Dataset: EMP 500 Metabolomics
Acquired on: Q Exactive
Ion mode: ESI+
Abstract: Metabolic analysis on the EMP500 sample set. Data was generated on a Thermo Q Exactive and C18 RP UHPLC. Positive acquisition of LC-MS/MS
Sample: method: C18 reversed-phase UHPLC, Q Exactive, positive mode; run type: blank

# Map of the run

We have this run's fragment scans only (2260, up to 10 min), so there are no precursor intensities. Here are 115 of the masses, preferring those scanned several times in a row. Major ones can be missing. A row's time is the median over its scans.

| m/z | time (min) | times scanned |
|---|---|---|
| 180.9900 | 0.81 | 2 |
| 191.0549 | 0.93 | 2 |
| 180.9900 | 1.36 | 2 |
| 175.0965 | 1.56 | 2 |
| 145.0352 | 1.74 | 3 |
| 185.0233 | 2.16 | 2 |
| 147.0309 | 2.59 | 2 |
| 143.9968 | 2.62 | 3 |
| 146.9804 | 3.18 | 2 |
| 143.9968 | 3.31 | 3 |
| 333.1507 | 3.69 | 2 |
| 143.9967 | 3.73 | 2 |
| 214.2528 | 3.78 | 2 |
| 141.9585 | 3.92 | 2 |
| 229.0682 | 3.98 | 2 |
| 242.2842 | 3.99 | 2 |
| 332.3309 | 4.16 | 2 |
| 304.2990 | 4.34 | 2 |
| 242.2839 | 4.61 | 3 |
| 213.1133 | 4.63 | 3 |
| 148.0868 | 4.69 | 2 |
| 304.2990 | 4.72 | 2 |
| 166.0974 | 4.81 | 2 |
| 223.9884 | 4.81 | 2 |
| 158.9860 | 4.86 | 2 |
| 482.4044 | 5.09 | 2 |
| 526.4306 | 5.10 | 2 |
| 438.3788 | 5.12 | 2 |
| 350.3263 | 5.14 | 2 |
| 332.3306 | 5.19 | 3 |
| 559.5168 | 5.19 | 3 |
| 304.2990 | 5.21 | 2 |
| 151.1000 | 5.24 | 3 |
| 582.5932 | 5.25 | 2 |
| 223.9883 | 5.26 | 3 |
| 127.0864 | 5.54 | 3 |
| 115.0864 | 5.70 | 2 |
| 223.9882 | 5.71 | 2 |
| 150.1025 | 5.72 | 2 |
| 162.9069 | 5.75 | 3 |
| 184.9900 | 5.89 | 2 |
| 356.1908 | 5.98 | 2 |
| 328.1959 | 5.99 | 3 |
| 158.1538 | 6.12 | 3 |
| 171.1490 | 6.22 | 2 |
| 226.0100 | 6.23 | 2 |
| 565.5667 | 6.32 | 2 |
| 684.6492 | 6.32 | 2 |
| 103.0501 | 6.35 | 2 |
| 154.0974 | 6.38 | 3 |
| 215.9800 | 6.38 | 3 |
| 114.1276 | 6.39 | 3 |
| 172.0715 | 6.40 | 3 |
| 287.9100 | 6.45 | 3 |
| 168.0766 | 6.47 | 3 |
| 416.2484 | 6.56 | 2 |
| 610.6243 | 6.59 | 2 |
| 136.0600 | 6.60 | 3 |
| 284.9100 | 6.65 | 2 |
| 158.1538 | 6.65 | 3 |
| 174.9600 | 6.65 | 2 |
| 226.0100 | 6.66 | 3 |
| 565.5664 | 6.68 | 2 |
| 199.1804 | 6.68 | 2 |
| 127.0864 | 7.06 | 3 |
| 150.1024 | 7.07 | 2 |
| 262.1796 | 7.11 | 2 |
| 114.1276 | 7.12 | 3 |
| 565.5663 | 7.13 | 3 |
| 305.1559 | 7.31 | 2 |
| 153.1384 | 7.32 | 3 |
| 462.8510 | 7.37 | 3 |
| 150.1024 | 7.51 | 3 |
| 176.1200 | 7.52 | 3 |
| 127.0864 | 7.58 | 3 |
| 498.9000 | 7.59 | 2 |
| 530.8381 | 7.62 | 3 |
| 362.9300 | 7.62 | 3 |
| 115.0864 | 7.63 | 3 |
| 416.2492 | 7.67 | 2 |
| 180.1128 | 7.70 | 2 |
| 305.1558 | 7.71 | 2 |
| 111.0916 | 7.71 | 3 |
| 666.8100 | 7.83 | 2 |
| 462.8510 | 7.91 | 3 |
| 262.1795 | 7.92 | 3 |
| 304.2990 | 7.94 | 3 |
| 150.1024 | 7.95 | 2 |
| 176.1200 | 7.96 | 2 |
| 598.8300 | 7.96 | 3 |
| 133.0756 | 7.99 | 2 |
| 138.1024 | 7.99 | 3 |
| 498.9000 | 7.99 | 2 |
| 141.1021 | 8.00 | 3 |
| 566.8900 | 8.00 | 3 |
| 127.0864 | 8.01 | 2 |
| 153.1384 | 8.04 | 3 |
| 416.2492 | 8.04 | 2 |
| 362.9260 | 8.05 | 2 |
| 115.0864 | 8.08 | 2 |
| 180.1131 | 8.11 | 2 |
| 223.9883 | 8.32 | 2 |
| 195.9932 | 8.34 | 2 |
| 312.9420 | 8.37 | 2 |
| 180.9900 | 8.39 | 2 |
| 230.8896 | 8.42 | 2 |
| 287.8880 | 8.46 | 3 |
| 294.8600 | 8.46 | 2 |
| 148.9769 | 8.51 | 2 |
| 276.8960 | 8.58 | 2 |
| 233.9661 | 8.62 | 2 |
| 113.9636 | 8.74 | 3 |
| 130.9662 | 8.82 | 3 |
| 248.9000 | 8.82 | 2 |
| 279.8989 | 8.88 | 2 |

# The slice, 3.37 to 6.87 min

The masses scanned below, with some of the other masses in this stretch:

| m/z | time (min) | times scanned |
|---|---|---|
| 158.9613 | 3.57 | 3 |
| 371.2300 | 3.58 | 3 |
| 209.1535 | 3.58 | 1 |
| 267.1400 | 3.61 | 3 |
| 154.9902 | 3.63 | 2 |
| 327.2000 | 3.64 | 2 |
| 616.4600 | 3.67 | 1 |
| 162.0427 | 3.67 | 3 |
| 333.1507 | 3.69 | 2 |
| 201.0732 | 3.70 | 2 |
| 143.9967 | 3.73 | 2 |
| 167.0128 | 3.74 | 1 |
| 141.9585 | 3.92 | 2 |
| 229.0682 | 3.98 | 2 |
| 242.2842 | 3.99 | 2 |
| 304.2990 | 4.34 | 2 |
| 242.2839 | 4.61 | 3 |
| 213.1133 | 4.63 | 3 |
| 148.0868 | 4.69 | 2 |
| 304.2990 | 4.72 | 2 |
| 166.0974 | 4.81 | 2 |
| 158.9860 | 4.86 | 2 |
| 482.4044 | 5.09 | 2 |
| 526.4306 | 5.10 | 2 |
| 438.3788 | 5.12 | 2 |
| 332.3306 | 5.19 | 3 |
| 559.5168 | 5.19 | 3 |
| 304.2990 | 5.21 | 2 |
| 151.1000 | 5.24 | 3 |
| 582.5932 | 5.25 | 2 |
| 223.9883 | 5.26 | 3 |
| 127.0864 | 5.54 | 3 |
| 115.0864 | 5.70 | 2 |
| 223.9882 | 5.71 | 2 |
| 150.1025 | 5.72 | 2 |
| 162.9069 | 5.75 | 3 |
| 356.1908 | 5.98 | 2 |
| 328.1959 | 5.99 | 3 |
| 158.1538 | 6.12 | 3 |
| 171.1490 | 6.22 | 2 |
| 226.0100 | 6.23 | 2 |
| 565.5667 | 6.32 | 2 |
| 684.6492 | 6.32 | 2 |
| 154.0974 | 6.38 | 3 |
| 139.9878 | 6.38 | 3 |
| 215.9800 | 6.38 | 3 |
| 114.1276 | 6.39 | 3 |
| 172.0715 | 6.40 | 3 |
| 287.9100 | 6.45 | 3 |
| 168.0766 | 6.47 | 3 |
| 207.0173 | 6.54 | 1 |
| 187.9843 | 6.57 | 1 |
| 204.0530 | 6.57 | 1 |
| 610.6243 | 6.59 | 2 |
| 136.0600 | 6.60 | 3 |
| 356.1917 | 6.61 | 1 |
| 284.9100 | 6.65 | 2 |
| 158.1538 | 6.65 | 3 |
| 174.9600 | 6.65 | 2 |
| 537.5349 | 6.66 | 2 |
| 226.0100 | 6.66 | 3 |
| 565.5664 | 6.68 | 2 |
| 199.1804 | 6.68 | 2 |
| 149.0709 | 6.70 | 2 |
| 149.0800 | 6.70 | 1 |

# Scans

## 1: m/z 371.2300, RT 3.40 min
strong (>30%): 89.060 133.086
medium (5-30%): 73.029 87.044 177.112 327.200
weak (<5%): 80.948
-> Small ions: 89.060 C4H9O2+, 87.044 C4H7O2+, 73.029 C3H5O2+. Possible markers: 89.060 (polyethylene glycol unit).

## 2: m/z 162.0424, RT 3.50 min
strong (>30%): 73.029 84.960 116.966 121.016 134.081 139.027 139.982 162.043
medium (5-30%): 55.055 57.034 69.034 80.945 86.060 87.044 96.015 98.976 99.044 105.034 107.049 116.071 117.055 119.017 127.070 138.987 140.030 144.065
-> Small ions: 86.060 C4H8NO+, 69.034 C4H5O+, 57.034 C3H5O+, 55.055 C4H7+.

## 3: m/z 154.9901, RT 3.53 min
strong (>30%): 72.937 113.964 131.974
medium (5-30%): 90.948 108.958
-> Reads as inorganic or metal-containing ion.

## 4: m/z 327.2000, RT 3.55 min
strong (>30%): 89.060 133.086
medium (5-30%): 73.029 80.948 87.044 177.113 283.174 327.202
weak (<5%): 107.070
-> Likely heptaethylene glycol, OCCOCCOCCOCCOCCOCCOCCO (C14H30O8, [M+H]+).
Peak assignments:
  73.029 = C3H5O2+
  87.044 = C4H7O2+
  89.060 = C4H9O2+ (*CCOCCO)
  107.070 = C4H11O3+ (*OCCOCCO)
  177.113 = C8H17O4+ (*CCOCCOCCOCCO)
  283.174 = C12H27O7+ (loss of C2H4O)
  327.202 = C14H31O8+ (precursor)
Ranked candidates for C14H30O8 [M+H]+:
  heptaethylene glycol, OCCOCCOCCOCCOCCOCCOCCO 74%
  none of these 26%

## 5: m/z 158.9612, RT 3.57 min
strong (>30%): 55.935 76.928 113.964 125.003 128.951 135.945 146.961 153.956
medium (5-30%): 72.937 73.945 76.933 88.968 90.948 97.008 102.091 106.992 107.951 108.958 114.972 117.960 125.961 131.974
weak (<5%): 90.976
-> Reads as inorganic or metal-containing ion.

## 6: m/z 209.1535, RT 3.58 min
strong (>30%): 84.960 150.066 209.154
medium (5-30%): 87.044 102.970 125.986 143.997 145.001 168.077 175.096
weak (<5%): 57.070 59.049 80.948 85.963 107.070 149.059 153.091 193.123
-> Composition C13H21O2+; not identified further. This scan alone may not settle the call.

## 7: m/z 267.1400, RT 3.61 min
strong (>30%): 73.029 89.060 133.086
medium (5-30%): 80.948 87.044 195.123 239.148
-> Small ions: 89.060 C4H9O2+, 87.044 C4H7O2+, 73.029 C3H5O2+. Possible markers: 89.060 (polyethylene glycol unit).

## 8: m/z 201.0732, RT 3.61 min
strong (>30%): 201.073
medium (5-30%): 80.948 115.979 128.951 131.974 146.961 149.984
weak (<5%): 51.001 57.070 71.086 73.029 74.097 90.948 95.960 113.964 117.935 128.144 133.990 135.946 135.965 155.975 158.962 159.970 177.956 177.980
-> Reads as inorganic or metal-containing ion.

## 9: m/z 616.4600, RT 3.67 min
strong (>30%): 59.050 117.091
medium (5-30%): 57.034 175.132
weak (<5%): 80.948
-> Likely PPG (10), CC(O)COC(C)COC(C)COC(C)COC(C)COC(C)COC(C)COC(C)COC(C)COC(C)CO (C30H62O11, [M+NH4]+).
Peak assignments:
  57.034 = C3H5O+
  59.050 = C3H7O+
  117.091 = C6H13O2+
  175.132 = C9H19O3+
Ranked candidates for C30H62O11 [M+NH4]+:
  PPG (10), CC(O)COC(C)COC(C)COC(C)COC(C)COC(C)COC(C)COC(C)COC(C)COC(C)CO 81%
  CC(O)COC(C)COC(C)COC(C)COC(C)COCC(C)OCC(C)OCC(C)OCC(C)OCC(C)O 6%
  none of these 13%

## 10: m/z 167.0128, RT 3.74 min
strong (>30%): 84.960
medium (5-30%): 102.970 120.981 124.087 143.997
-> Reads as inorganic or metal-containing ion.

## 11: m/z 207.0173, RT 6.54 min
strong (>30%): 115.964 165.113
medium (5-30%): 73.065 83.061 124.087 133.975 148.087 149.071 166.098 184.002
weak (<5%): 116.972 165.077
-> Reads as inorganic or metal-containing ion. This scan alone may not settle the call.

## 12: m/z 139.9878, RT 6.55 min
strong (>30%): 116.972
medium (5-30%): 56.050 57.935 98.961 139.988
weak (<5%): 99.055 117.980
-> Reads as inorganic or metal-containing ion. This scan alone may not settle the call.

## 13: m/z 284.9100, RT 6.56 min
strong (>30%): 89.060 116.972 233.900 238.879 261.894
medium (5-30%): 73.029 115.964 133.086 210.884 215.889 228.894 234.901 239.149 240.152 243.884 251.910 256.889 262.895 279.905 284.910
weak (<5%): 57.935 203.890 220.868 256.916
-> Reads as inorganic or metal-containing ion.

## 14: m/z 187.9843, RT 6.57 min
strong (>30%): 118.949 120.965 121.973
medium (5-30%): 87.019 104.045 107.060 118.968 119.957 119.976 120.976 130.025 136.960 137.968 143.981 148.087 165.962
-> Reads as inorganic or metal-containing ion.

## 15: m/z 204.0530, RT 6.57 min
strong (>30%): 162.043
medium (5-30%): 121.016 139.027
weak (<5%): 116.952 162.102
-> Ion C8H11KN3O+, likely [M+K]+ of C8H11N3O; structure open. Another ion of the same compound would help confirm this.
Peak assignments:
  121.016 = C4H6KN2+ (loss of C4H5NO)
  139.027 = C4H8KN2O+ (loss of C4H3N)
  162.043 = C6H9KN3+ (loss of C2H2O)

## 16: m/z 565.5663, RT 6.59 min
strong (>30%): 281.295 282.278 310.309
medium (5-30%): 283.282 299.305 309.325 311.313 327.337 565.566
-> Likely N-[2-(hexadecanoylamino)ethyl]octadecanamide, CCCCCCCCCCCCCCCCCC(=O)NCCNC(=O)CCCCCCCCCCCCCCC or a close isomer (C36H72N2O2, [M+H]+).
Peak assignments:
  281.295 = C18H37N2+
  282.278 = C18H36NO+
  299.305 = C18H39N2O+
  309.325 = C20H41N2+
  327.337 = C20H43N2O+
  565.566 = C36H73N2O2+ (precursor)

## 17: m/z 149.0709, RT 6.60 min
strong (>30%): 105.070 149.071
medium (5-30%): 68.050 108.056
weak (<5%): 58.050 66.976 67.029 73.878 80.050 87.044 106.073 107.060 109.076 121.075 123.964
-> Ion formula probably C8H9N2O+.

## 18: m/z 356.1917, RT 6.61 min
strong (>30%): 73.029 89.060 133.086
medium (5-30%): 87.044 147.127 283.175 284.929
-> Ion C14H30NO9+, likely [M+NH4]+ of C14H26O9; structure open.
Peak assignments:
  73.029 = C3H5O2+
  87.044 = C4H7O2+
  89.060 = C4H9O2+
  283.175 = C12H27O7+ (loss of C2H3NO2)
Ranked candidates for C14H26O9 [M+NH4]+:
  O=C(O)CCOCCOCCOCCOCCOCCC(=O)O 34%
  O=COCCOCCOCCOCCOCCOCCOC=O (in silico) 6%
  none of these 60%

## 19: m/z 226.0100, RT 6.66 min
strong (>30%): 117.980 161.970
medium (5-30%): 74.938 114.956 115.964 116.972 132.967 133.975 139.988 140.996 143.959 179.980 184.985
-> Reads as inorganic or metal-containing ion.

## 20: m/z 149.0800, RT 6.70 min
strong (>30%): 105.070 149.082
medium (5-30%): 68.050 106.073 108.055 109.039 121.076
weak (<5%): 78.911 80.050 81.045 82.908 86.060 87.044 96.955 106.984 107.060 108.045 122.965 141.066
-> Small ions: 107.060 C6H7N2+, 87.044 C4H7O2+, 86.060 C4H8NO+, 81.045 C4H5N2+, 80.050 C5H6N+, 68.050 C4H6N+.

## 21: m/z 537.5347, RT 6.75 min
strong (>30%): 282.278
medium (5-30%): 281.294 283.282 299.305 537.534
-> Tentatively N-[2-(hexadecanoylamino)ethyl]hexadecanamide, CCCCCCCCCCCCCCCC(=O)NCCNC(=O)CCCCCCCCCCCCCCC or a related isomer (C34H68N2O2, [M+H]+). Likely class: Fatty Acyls.
Peak assignments:
  281.294 = C18H37N2+
  282.278 = C18H36NO+
  299.305 = C18H39N2O+
  537.534 = C34H69N2O2+ (precursor)

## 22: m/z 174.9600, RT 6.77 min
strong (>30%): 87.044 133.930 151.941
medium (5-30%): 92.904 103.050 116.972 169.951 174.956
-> Reads as inorganic or metal-containing ion.

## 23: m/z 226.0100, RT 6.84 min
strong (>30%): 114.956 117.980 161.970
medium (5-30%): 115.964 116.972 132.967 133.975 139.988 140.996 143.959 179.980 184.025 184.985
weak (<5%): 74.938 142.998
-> Reads as inorganic or metal-containing ion.

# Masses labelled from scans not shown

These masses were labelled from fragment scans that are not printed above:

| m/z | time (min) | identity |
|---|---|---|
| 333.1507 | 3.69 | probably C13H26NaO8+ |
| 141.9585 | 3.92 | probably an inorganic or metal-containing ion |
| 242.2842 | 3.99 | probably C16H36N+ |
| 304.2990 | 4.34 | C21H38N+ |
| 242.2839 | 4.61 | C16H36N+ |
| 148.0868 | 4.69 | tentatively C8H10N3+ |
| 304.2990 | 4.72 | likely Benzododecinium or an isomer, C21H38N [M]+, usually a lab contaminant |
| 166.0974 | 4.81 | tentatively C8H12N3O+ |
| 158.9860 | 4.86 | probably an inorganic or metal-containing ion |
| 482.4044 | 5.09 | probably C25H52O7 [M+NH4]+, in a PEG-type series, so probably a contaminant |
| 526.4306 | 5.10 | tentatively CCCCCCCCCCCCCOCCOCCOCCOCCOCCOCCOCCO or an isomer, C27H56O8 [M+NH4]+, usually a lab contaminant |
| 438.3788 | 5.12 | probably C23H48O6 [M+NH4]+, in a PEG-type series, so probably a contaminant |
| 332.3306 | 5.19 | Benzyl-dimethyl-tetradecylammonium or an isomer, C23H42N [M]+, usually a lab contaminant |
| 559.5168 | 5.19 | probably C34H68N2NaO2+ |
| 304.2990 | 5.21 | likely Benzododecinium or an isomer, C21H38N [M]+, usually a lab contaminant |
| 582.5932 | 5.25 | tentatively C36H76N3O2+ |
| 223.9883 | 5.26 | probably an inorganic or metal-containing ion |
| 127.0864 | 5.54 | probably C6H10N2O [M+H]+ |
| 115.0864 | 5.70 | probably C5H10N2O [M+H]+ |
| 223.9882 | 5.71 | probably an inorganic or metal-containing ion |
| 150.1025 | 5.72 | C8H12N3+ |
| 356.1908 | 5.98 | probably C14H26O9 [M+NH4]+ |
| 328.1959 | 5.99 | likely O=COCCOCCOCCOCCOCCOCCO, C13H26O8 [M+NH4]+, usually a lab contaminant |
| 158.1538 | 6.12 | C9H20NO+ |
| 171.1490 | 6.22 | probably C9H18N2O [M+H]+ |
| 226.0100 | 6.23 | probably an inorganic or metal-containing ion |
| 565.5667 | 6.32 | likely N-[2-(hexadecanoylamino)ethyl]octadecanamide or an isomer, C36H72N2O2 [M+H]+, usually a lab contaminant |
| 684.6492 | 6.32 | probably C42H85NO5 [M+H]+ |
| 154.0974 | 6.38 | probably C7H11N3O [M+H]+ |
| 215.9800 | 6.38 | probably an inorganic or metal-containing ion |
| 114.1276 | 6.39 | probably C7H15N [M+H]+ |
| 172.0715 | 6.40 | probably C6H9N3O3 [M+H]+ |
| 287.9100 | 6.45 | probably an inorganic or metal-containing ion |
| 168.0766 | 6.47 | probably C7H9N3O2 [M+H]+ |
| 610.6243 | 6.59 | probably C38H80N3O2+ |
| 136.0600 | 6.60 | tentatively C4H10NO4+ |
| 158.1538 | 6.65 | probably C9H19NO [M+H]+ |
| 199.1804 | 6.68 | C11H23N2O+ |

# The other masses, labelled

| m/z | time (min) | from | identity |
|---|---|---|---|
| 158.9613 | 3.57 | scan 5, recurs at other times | probably an inorganic or metal-containing ion (perhaps background, or a peak's tail) |
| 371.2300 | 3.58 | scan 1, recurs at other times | unassigned (perhaps background, or a peak's tail) |
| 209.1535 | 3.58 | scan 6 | probably C13H21O2+ |
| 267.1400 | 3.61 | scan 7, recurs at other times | unassigned (perhaps background, or a peak's tail) |
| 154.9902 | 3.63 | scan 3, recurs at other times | probably an inorganic or metal-containing ion (perhaps background, or a peak's tail) |
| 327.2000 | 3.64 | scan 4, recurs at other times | likely heptaethylene glycol, C14H30O8 [M+H]+, usually a lab contaminant (perhaps background, or a peak's tail) |
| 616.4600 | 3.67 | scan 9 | likely PPG (10), C30H62O11 [M+NH4]+, usually a lab contaminant |
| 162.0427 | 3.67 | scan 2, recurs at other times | unassigned (perhaps background, or a peak's tail) |
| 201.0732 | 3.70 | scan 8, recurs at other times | probably an inorganic or metal-containing ion (perhaps background, or a peak's tail) |
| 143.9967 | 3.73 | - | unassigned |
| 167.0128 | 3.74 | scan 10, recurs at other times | probably an inorganic or metal-containing ion (perhaps background, or a peak's tail) |
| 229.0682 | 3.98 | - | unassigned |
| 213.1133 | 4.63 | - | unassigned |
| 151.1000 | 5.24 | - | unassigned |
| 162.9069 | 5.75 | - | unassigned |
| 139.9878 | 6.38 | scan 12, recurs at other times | probably an inorganic or metal-containing ion (perhaps background, or a peak's tail) |
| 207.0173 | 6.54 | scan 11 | probably an inorganic or metal-containing ion |
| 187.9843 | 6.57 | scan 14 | probably an inorganic or metal-containing ion |
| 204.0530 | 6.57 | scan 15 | probably C8H11N3O [M+K]+ |
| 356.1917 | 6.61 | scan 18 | probably C14H26O9 [M+NH4]+ |
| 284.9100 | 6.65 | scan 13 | probably an inorganic or metal-containing ion |
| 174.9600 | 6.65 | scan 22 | probably an inorganic or metal-containing ion |
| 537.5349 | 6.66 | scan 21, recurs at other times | tentatively N-[2-(hexadecanoylamino)ethyl]hexadecanamide or an isomer, C34H68N2O2 [M+H]+, usually a lab contaminant (perhaps background, or a peak's tail) |
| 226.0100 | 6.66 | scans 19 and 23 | probably an inorganic or metal-containing ion |
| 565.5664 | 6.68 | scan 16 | likely N-[2-(hexadecanoylamino)ethyl]octadecanamide or an isomer, C36H72N2O2 [M+H]+, usually a lab contaminant |
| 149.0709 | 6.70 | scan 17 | tentatively C8H9N2O+ |
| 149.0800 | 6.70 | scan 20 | unassigned |